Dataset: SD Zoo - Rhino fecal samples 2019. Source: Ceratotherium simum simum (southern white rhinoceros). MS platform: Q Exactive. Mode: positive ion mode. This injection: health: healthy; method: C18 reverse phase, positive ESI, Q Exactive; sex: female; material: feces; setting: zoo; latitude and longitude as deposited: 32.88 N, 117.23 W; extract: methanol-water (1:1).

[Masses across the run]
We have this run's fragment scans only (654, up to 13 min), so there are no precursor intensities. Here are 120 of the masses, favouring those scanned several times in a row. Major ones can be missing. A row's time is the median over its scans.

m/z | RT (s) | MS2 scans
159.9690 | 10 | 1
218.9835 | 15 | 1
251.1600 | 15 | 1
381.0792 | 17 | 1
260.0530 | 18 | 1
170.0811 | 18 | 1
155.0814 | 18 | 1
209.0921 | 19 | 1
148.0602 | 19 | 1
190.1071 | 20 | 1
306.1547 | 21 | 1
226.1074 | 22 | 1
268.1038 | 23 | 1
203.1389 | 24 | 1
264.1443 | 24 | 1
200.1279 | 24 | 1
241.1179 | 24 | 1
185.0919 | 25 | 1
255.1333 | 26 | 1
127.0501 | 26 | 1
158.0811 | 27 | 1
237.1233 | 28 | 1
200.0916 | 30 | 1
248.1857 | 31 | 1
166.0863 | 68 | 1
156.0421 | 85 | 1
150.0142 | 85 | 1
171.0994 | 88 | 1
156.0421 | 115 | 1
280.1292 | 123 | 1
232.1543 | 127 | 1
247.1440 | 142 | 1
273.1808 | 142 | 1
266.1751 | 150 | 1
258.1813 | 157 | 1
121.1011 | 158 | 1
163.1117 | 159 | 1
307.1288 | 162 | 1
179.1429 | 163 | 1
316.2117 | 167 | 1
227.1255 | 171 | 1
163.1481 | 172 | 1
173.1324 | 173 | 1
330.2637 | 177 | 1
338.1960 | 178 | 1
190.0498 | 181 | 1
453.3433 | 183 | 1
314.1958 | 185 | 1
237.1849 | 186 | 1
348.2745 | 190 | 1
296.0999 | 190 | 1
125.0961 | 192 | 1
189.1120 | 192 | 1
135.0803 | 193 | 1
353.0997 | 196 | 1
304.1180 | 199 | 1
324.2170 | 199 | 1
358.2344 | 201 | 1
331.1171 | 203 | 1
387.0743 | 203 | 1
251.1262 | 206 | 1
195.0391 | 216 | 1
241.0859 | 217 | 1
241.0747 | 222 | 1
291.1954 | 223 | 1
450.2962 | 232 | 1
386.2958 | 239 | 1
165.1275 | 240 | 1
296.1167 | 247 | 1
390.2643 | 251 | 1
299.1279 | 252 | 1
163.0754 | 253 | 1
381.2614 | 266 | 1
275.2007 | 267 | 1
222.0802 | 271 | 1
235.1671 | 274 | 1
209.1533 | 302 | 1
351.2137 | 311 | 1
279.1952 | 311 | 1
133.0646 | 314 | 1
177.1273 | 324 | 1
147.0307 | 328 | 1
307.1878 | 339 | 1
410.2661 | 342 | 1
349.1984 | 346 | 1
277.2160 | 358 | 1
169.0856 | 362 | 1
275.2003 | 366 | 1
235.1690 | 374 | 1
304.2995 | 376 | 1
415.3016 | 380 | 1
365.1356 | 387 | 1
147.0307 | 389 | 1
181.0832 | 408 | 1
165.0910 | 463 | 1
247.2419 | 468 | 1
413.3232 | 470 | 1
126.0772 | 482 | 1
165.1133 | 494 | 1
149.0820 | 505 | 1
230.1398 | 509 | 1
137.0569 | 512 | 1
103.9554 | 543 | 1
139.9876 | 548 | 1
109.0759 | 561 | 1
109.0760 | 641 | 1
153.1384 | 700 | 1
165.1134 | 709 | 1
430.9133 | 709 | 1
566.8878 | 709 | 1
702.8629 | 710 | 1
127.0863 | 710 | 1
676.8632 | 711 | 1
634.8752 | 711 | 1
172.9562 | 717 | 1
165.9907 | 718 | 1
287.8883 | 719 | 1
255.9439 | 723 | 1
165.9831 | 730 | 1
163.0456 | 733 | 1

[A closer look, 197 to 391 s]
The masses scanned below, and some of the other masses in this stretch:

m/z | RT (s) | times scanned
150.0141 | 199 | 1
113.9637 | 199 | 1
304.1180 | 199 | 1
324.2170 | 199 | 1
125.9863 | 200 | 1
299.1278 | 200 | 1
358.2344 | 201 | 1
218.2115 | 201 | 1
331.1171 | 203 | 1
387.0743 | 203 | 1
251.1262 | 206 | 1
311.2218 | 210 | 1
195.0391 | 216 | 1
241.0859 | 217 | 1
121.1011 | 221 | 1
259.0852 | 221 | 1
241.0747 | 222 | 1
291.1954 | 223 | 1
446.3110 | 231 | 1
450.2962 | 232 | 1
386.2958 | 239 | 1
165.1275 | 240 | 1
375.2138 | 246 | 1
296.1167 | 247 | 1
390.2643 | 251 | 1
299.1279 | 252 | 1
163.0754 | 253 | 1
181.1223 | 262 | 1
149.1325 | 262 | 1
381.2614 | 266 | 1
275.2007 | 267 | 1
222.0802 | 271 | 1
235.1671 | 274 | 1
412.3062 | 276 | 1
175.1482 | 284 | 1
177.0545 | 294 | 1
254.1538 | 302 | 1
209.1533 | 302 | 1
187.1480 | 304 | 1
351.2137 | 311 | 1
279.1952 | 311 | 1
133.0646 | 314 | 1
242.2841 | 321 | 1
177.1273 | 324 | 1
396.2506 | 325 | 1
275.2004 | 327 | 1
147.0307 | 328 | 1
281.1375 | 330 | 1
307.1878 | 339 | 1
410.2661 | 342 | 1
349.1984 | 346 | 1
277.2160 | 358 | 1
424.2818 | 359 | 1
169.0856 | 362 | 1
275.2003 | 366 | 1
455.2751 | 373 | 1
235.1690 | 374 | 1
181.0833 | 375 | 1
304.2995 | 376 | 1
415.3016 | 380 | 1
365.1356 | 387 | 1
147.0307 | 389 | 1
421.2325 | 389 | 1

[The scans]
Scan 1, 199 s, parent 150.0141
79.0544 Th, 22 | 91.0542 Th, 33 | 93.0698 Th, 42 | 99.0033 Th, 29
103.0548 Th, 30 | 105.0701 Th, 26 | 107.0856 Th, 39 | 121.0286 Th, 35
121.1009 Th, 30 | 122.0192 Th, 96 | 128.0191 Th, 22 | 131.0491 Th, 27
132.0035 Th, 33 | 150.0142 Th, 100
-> Losses from the precursor: H2O to 132.0035, CO to 122.0192.

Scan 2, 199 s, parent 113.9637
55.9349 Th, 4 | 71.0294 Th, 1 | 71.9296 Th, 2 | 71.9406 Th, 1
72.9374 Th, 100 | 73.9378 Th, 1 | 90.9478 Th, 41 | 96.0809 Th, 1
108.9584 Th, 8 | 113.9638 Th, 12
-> Probably not a sample metabolite as such: iron adduct ion, FeC2H4NO+.

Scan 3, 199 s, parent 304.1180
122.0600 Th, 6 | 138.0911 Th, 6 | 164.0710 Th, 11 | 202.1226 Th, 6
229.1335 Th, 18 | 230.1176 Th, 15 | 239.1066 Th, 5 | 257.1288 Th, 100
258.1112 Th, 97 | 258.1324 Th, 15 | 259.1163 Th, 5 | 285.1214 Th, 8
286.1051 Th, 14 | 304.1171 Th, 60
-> Losses from the precursor: C2H2O3 to 230.1176. Fragments with one fitting formula: 138.0911 C8H12NO+, 122.0600 C7H8NO+.

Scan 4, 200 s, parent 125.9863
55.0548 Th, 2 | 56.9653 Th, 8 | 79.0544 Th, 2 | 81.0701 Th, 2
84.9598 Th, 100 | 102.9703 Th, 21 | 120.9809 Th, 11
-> Probably not a sample metabolite as such: calcium adduct ion, CaC3H4NO2+.

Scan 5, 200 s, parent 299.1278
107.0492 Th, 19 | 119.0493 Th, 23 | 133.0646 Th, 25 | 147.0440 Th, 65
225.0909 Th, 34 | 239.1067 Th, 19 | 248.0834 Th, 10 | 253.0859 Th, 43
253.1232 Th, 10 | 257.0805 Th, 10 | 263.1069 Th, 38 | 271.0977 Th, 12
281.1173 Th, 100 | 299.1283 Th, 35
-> Likely Enterolactone, O=C1OCC(Cc2cccc(O)c2)C1Cc1cccc(O)c1 (C18H18O4, [M+H]+).
Chance of each structure for C18H18O4 [M+H]+:
  Enterolactone, O=C1OCC(Cc2cccc(O)c2)C1Cc1cccc(O)c1 0.74
  other 0.26
Fragment ions:
  m/z 107.0492 C7H7O+ (C11H12O3 lost)
  m/z 119.0493 C8H7O+ (C10H12O3 lost)
  m/z 133.0646 C9H9O+ (C9H10O3 lost)
  m/z 147.0440 C9H7O2+ (C9H12O2 lost)
  m/z 225.0909 C15H13O2+ (C3H6O2 lost)
  m/z 239.1067 C16H15O2+ (C2H4O2 lost)
  m/z 253.0859 C16H13O3+ (C2H6O lost)
  m/z 253.1232 C17H17O2+ (CH2O2 lost)
  m/z 257.0805 C15H13O4+ (C3H6 lost)
  m/z 263.1069 C18H15O2+ (2 H2O lost)
  m/z 281.1173 C18H17O3+ (H2O lost)
  m/z 299.1283 C18H19O4+ (precursor)

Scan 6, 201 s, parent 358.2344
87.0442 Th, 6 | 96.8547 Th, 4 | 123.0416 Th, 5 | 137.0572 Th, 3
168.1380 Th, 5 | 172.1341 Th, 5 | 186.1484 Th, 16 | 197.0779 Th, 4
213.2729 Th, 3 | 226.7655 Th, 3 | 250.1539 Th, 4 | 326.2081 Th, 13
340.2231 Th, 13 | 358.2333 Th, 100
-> Tentative composition C17H32N3O5+. A better scan would help confirm this.
Fragment ions:
  m/z 87.0442 C4H7O2+
  m/z 168.1380 C10H18NO+ (C7H14N2O4 lost)
  m/z 172.1341 C9H18NO2+ (C8H14N2O3 lost)
  m/z 186.1484 C10H20NO2+ (C7H12N2O3 lost)
  m/z 326.2081 C16H28N3O4+ (CH4O lost)
  m/z 340.2231 C17H30N3O4+ (H2O lost)
  m/z 358.2333 C17H32N3O5+ (precursor)

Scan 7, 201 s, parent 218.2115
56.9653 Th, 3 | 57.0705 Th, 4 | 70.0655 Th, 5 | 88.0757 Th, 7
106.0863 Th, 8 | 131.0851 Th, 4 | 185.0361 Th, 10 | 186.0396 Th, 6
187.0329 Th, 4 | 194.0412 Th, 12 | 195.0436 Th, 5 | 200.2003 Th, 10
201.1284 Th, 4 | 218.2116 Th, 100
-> Ion formula C12H28NO2+; adduct and structure open.

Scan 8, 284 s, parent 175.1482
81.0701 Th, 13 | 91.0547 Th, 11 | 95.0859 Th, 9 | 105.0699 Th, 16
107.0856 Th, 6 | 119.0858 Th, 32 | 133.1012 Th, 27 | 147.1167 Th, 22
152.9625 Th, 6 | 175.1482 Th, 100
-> Ion formula C13H19+; adduct and structure open.
Fragment ions:
  m/z 81.0701 C6H9+ (C7H10 lost)
  m/z 91.0547 C7H7+ (C6H12 lost)
  m/z 95.0859 C7H11+ (C6H8 lost)
  m/z 105.0699 C8H9+ (C5H10 lost)
  m/z 107.0856 C8H11+ (C5H8 lost)
  m/z 119.0858 C9H11+ (C4H8 lost)
  m/z 133.1012 C10H13+ (C3H6 lost)
  m/z 147.1167 C11H15+ (C2H4 lost)
  m/z 175.1482 C13H19+ (precursor)

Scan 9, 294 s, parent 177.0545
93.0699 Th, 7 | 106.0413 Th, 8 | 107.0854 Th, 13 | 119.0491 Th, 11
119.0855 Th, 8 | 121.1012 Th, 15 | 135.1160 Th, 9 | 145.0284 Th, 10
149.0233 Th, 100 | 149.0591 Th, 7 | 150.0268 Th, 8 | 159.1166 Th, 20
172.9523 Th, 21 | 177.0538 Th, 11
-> Ion formula C10H9O3+; adduct and structure open.
Chance of each structure for C10H10O4 [M+H-H2O]+:
  Monoethyl phthalate, CCOC(=O)c1ccccc1C(=O)O 0.18
  other 0.82
Fragment ions:
  m/z 93.0699 C7H9+ (C3O3 lost)
  m/z 119.0491 C8H7O+ (C2H2O2 lost)
  m/z 145.0284 C9H5O2+ (CH4O lost)
  m/z 149.0233 C8H5O3+ (C2H4 lost)
  m/z 149.0591 C9H9O2+ (CO lost)
  m/z 177.0538 C10H9O3+ (precursor)

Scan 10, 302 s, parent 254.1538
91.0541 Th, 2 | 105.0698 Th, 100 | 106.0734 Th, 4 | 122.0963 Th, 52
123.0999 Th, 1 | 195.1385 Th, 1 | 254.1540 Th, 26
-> C17H20NO+; most likely C17H19NO as [M+H]+. No structure assigned. Class: Fatty Acyls.
Fragment ions:
  m/z 105.0698 C8H9+ (C9H11NO lost)
  m/z 122.0963 C8H12N+ (C9H8O lost)
  m/z 254.1540 C17H20NO+ (precursor)

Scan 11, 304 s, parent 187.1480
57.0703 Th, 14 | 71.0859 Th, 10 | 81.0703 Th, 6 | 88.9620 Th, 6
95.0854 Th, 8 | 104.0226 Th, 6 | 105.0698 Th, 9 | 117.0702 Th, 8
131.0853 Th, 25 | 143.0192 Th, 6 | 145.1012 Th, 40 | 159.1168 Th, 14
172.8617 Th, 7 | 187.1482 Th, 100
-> Ion formula C14H19+; adduct and structure open.
Fragment ions:
  m/z 57.0703 C4H9+ (C10H10 lost)
  m/z 71.0859 C5H11+ (C9H8 lost)
  m/z 81.0703 C6H9+ (C8H10 lost)
  m/z 95.0854 C7H11+ (C7H8 lost)
  m/z 105.0698 C8H9+ (C6H10 lost)
  m/z 117.0702 C9H9+ (C5H10 lost)
  m/z 131.0853 C10H11+ (C4H8 lost)
  m/z 145.1012 C11H13+ (C3H6 lost)
  m/z 159.1168 C12H15+ (C2H4 lost)
  m/z 187.1482 C14H19+ (precursor)

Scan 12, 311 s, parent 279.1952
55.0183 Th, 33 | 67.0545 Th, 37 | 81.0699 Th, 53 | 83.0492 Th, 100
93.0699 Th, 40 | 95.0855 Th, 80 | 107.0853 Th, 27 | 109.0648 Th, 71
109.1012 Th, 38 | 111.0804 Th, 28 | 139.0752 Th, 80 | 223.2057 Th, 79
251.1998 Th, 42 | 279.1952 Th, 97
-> Ion formula C17H27O3+; adduct and structure open.
Fragment ions:
  m/z 55.0183 C3H3O+
  m/z 67.0545 C5H7+
  m/z 81.0699 C6H9+ (C11H18O3 lost)
  m/z 83.0492 C5H7O+ (C12H20O2 lost)
  m/z 93.0699 C7H9+ (C10H18O3 lost)
  m/z 95.0855 C7H11+ (C10H16O3 lost)
  m/z 107.0853 C8H11+ (C9H16O3 lost)
  m/z 109.0648 C7H9O+ (C10H18O2 lost)
  m/z 109.1012 C8H13+ (C9H14O3 lost)
  m/z 111.0804 C7H11O+ (C10H16O2 lost)
  m/z 139.0752 C8H11O2+ (C9H16O lost)
  m/z 223.2057 C15H27O+ (C2O2 lost)
  m/z 251.1998 C16H27O2+ (CO lost)
  m/z 279.1952 C17H27O3+ (precursor)

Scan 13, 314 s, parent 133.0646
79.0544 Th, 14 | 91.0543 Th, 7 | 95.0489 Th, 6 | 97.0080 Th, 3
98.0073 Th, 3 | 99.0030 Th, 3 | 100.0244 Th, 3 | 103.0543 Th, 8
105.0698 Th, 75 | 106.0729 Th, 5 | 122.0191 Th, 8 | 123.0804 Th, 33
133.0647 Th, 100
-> Ion formula C9H9O+; adduct and structure open.
Fragment ions:
  m/z 79.0544 C6H7+ (C3H2O lost)
  m/z 91.0543 C7H7+ (C2H2O lost)
  m/z 95.0489 C6H7O+ (C3H2 lost)
  m/z 103.0543 C8H7+ (CH2O lost)
  m/z 105.0698 C8H9+ (CO lost)
  m/z 133.0647 C9H9O+ (precursor)

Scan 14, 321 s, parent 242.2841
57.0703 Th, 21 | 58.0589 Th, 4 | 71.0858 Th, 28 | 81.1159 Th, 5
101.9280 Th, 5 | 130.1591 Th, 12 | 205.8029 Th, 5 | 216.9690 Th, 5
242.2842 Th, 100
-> Ion formula C16H36N+; adduct and structure open. Class: Organonitrogen compounds.
Fragment ions:
  m/z 57.0703 C4H9+ (C12H27N lost)
  m/z 71.0858 C5H11+ (C11H25N lost)
  m/z 130.1591 C8H20N+ (C8H16 lost)
  m/z 242.2842 C16H36N+ (precursor)

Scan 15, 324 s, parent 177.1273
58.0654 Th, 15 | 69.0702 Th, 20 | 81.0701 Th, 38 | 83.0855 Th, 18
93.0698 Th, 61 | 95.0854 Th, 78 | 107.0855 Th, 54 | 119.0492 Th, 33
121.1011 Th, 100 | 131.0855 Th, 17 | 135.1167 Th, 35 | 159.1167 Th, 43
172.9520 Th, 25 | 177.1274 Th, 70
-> Ion formula C12H17O+; adduct and structure open.
Fragment ions:
  m/z 69.0702 C5H9+ (C7H8O lost)
  m/z 81.0701 C6H9+ (C6H8O lost)
  m/z 83.0855 C6H11+ (C6H6O lost)
  m/z 93.0698 C7H9+ (C5H8O lost)
  m/z 95.0854 C7H11+ (C5H6O lost)
  m/z 107.0855 C8H11+ (C4H6O lost)
  m/z 119.0492 C8H7O+ (C4H10 lost)
  m/z 121.1011 C9H13+ (C3H4O lost)
  m/z 131.0855 C10H11+ (C2H6O lost)
  m/z 135.1167 C10H15+ (C2H2O lost)
  m/z 159.1167 C12H15+ (H2O lost)
  m/z 177.1274 C12H17O+ (precursor)

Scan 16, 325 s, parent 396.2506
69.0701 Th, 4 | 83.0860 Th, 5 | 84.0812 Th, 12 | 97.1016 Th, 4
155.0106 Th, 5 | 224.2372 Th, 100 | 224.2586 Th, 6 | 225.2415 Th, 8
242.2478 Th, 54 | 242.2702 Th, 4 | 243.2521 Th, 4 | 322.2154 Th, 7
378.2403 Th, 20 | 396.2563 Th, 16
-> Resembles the [M+H]+ spectrum of LPE O-16:1 (m/z 438.2979); the precursor differs by -C3H6. That gives C18H38NO6P ([M+H]+). Probably C3H6 fewer (shorter chain); the site is not known. The scaffold is a hypothesis.
Fragment ions:
  m/z 69.0701 C5H9+
  m/z 83.0860 C6H11+
  m/z 84.0812 C5H10N+
  m/z 97.1016 C7H13+
  m/z 155.0106 C3H8O5P+
  m/z 224.2372 C15H30N+ (C3H9O6P lost)
  m/z 242.2478 C15H32NO+ (C3H7O5P lost)
  m/z 378.2403 C18H37NO5P+ (H2O lost)

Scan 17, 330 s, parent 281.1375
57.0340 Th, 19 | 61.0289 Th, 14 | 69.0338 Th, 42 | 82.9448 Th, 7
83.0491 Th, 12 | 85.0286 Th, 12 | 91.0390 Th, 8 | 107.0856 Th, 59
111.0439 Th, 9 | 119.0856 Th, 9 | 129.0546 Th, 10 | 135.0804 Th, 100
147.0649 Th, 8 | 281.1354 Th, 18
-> Ion formula C15H21O5+; adduct and structure open.
Chance of each structure for C15H22O6 [M+H-H2O]+:
  Cc1ccc(C2OC(CO)C(O)C(C(O)CO)O2)cc1C 0.27
  Cc1ccc(C2OCC(O)C(C(O)C(O)CO)O2)cc1C 0.09
  Cc1ccc(C2OCC(O)C(C(O)C(O)CO)O2)c(C)c1 0.07
  other 0.57
Fragment ions:
  m/z 57.0340 C3H5O+
  m/z 61.0289 C2H5O2+
  m/z 69.0338 C4H5O+
  m/z 83.0491 C5H7O+ (C10H14O4 lost)
  m/z 85.0286 C4H5O2+ (C11H16O3 lost)
  m/z 91.0390 C3H7O3+ (C12H14O2 lost)
  m/z 107.0856 C8H11+ (C7H10O5 lost)
  m/z 111.0439 C6H7O2+ (C9H14O3 lost)
  m/z 119.0856 C9H11+ (C6H10O5 lost)
  m/z 129.0546 C6H9O3+ (C9H12O2 lost)
  m/z 135.0804 C9H11O+ (C6H10O4 lost)
  m/z 147.0649 C6H11O4+ (C9H10O lost)
  m/z 281.1354 C15H21O5+ (precursor)

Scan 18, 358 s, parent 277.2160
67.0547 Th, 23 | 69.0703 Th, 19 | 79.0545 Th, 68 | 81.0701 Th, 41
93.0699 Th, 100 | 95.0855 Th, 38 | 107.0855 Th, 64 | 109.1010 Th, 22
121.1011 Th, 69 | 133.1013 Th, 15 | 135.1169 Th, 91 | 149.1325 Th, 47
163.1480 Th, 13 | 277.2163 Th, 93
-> Ion formula C18H29O2+; adduct and structure open.
Fragment ions:
  m/z 67.0547 C5H7+
  m/z 69.0703 C5H9+
  m/z 79.0545 C6H7+ (C12H22O2 lost)
  m/z 81.0701 C6H9+ (C12H20O2 lost)
  m/z 93.0699 C7H9+ (C11H20O2 lost)
  m/z 95.0855 C7H11+ (C11H18O2 lost)
  m/z 107.0855 C8H11+ (C10H18O2 lost)
  m/z 109.1010 C8H13+ (C10H16O2 lost)
  m/z 121.1011 C9H13+ (C9H16O2 lost)
  m/z 133.1013 C10H13+ (C8H16O2 lost)
  m/z 135.1169 C10H15+ (C8H14O2 lost)
  m/z 149.1325 C11H17+ (C7H12O2 lost)
  m/z 163.1480 C12H19+ (C6H10O2 lost)
  m/z 277.2163 C18H29O2+ (precursor)

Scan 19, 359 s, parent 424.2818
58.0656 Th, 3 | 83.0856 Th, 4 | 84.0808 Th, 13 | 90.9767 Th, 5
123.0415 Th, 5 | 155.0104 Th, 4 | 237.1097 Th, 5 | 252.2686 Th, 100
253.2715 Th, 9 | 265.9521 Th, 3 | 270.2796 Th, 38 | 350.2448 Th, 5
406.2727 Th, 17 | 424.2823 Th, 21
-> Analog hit: LPE O-16:1 | [M+H]+ | delta -14.0157 | -CH2. Formula C20H42NO6P, [M+H]+. Most simply one CH2 fewer (demethylated form or lower homolog), position undetermined. The scaffold is a hypothesis.
Fragment ions:
  m/z 83.0856 C6H11+
  m/z 84.0808 C5H10N+
  m/z 155.0104 C3H8O5P+
  m/z 252.2686 C17H34N+ (C3H9O6P lost)
  m/z 270.2796 C17H36NO+ (C3H7O5P lost)
  m/z 350.2448 C17H37NO4P+ (C3H6O2 lost)
  m/z 406.2727 C20H41NO5P+ (H2O lost)
  m/z 424.2823 C20H43NO6P+ (precursor)

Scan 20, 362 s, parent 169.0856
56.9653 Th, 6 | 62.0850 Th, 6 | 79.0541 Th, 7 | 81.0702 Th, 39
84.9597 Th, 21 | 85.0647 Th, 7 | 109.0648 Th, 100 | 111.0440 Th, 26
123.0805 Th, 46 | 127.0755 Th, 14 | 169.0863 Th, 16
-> C9H13O3+; most likely C9H12O3 as [M+H]+. No structure assigned.
Chance of each structure for C9H12O3 [M+H]+:
  3-methyl-2-(3-oxobutyl)-2H-furan-5-one, CC(=O)CCC1OC(=O)C=C1C 0.18
  3,5-dimethyl-5-(2-oxopropyl)furan-2-one, CC(=O)CC1(C)C=C(C)C(=O)O1 0.14
  CC(=O)CCC1=C(C)COC1=O (in silico) 0.07
  CC(=O)CC1OC(=O)C(C)=C1C (in silico) 0.03
  other 0.58
Fragment ions:
  m/z 79.0541 C6H7+ (C3H6O3 lost)
  m/z 81.0702 C6H9+ (C3H4O3 lost)
  m/z 85.0647 C5H9O+ (C4H4O2 lost)
  m/z 109.0648 C7H9O+ (C2H4O2 lost)
  m/z 111.0440 C6H7O2+ (C3H6O lost)
  m/z 123.0805 C8H11O+ (CH2O2 lost)
  m/z 127.0755 C7H11O2+ (C2H2O lost)
  m/z 169.0863 C9H13O3+ (precursor)

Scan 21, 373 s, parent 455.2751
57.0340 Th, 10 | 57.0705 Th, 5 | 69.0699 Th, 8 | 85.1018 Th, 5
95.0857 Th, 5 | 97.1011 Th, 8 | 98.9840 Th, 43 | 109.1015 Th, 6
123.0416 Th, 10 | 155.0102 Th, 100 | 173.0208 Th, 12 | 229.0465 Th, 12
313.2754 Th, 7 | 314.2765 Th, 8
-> C21H44O8P+; most likely C21H43O8P as [M+H]+. No structure assigned. Class: Glycerophospholipids.
Fragment ions:
  m/z 57.0340 C3H5O+
  m/z 57.0705 C4H9+
  m/z 69.0699 C5H9+
  m/z 85.1018 C6H13+
  m/z 95.0857 C7H11+
  m/z 97.1011 C7H13+
  m/z 98.9840 H4O4P+
  m/z 109.1015 C8H13+
  m/z 155.0102 C3H8O5P+
  m/z 173.0208 C3H10O6P+
  m/z 229.0465 C6H14O7P+

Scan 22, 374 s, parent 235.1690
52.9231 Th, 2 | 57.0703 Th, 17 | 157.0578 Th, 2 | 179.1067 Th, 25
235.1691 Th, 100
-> C15H23O2+; most likely C15H22O2 as [M+H]+. No structure assigned.
Chance of each structure for C15H22O2 [M+H]+:
  3,5-Ditert-butyl-4-hydroxybenzaldehyde, CC(C)(C)c1cc(C=O)cc(C(C)(C)C)c1O 0.36
  3,5-Di-tert-butylsalicylaldehyde, CC(C)(C)c1cc(C=O)c(O)c(C(C)(C)C)c1 0.06
  other 0.58
Fragment ions:
  m/z 57.0703 C4H9+ (C11H14O2 lost)
  m/z 179.1067 C11H15O2+ (C4H8 lost)
  m/z 235.1691 C15H23O2+ (precursor)

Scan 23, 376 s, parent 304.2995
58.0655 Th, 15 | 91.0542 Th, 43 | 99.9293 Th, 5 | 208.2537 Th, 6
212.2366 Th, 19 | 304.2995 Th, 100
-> Benzododecinium, CCCCCCCCCCCC[N+](C)(C)Cc1ccccc1 or a close isomer (C21H38N, [M]+). Class: Benzene and substituted derivatives.
Fragment ions:
  m/z 58.0655 C3H8N+
  m/z 91.0542 C7H7+
  m/z 212.2366 C14H30N+ (C7H8 lost)
  m/z 304.2995 C21H38N+ (precursor)

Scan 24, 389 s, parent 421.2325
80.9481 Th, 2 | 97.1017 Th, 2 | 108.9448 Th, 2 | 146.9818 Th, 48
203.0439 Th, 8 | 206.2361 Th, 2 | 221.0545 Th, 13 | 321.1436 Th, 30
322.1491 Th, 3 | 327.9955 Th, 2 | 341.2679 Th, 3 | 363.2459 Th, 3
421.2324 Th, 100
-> C18H39NaO7P+; most likely C18H39O7P as [M+Na]+. No structure assigned. Class: Organic phosphoric acids and derivatives.
Chance of each structure for C18H39O7P [M+Na]+:
  Tri(butoxyethyl)phosphate, CCCCOCCOP(=O)(OCCOCCCC)OCCOCCCC 0.17
  other 0.83
Fragment ions:
  m/z 146.9818 C2H5NaO4P+
  m/z 203.0439 C6H13NaO4P+
  m/z 221.0545 C6H15NaO5P+
  m/z 321.1436 C12H27NaO6P+ (C6H12O lost)
  m/z 421.2324 C18H39NaO7P+ (precursor)

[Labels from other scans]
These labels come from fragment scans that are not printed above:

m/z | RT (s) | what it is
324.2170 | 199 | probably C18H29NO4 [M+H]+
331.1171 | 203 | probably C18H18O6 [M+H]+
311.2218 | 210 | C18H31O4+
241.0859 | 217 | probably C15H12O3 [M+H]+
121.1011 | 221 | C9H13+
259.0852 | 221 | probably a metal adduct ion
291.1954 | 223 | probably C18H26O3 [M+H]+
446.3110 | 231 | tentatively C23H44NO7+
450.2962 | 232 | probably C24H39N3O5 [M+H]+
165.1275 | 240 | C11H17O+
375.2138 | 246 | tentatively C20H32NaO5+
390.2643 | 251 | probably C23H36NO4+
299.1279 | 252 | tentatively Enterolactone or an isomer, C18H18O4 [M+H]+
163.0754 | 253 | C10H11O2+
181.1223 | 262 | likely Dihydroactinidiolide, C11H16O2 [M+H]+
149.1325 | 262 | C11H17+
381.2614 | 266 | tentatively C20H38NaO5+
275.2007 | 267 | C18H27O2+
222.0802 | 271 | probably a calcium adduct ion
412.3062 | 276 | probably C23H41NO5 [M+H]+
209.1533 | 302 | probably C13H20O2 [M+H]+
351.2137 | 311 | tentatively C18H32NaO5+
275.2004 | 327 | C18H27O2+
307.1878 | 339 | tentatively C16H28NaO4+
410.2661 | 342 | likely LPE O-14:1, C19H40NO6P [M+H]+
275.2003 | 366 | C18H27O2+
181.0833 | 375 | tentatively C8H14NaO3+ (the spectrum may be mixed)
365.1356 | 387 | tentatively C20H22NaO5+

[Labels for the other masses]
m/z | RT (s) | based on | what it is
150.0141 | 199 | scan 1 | not assigned
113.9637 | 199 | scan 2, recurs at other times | probably an iron adduct ion (perhaps background, or a peak's tail)
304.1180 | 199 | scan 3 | not assigned
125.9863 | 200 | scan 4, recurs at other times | probably a calcium adduct ion (perhaps background, or a peak's tail)
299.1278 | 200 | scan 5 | likely Enterolactone, C18H18O4 [M+H]+
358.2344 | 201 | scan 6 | tentatively C17H32N3O5+
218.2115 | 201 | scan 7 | probably C12H28NO2+
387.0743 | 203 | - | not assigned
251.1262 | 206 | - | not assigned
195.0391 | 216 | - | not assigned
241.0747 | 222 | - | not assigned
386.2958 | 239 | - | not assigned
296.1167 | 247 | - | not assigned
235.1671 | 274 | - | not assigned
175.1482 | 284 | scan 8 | C13H19+
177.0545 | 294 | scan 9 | C10H9O3+
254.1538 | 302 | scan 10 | probably C17H19NO [M+H]+
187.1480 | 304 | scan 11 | C14H19+
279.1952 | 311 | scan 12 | C17H27O3+
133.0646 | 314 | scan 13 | C9H9O+
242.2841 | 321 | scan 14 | C16H36N+
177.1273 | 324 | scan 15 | C12H17O+
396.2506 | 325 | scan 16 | probably C18H38NO6P [M+H]+
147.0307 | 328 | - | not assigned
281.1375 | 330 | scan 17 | C15H21O5+
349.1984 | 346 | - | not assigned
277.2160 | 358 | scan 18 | C18H29O2+
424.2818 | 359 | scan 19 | probably C20H42NO6P [M+H]+
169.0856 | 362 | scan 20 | probably C9H12O3 [M+H]+
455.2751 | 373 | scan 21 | probably C21H43O8P [M+H]+
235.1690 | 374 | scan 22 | probably C15H22O2 [M+H]+
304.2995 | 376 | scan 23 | Benzododecinium or an isomer, C21H38N [M]+, usually a lab contaminant
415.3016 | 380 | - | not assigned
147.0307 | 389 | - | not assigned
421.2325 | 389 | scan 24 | probably C18H39O7P [M+Na]+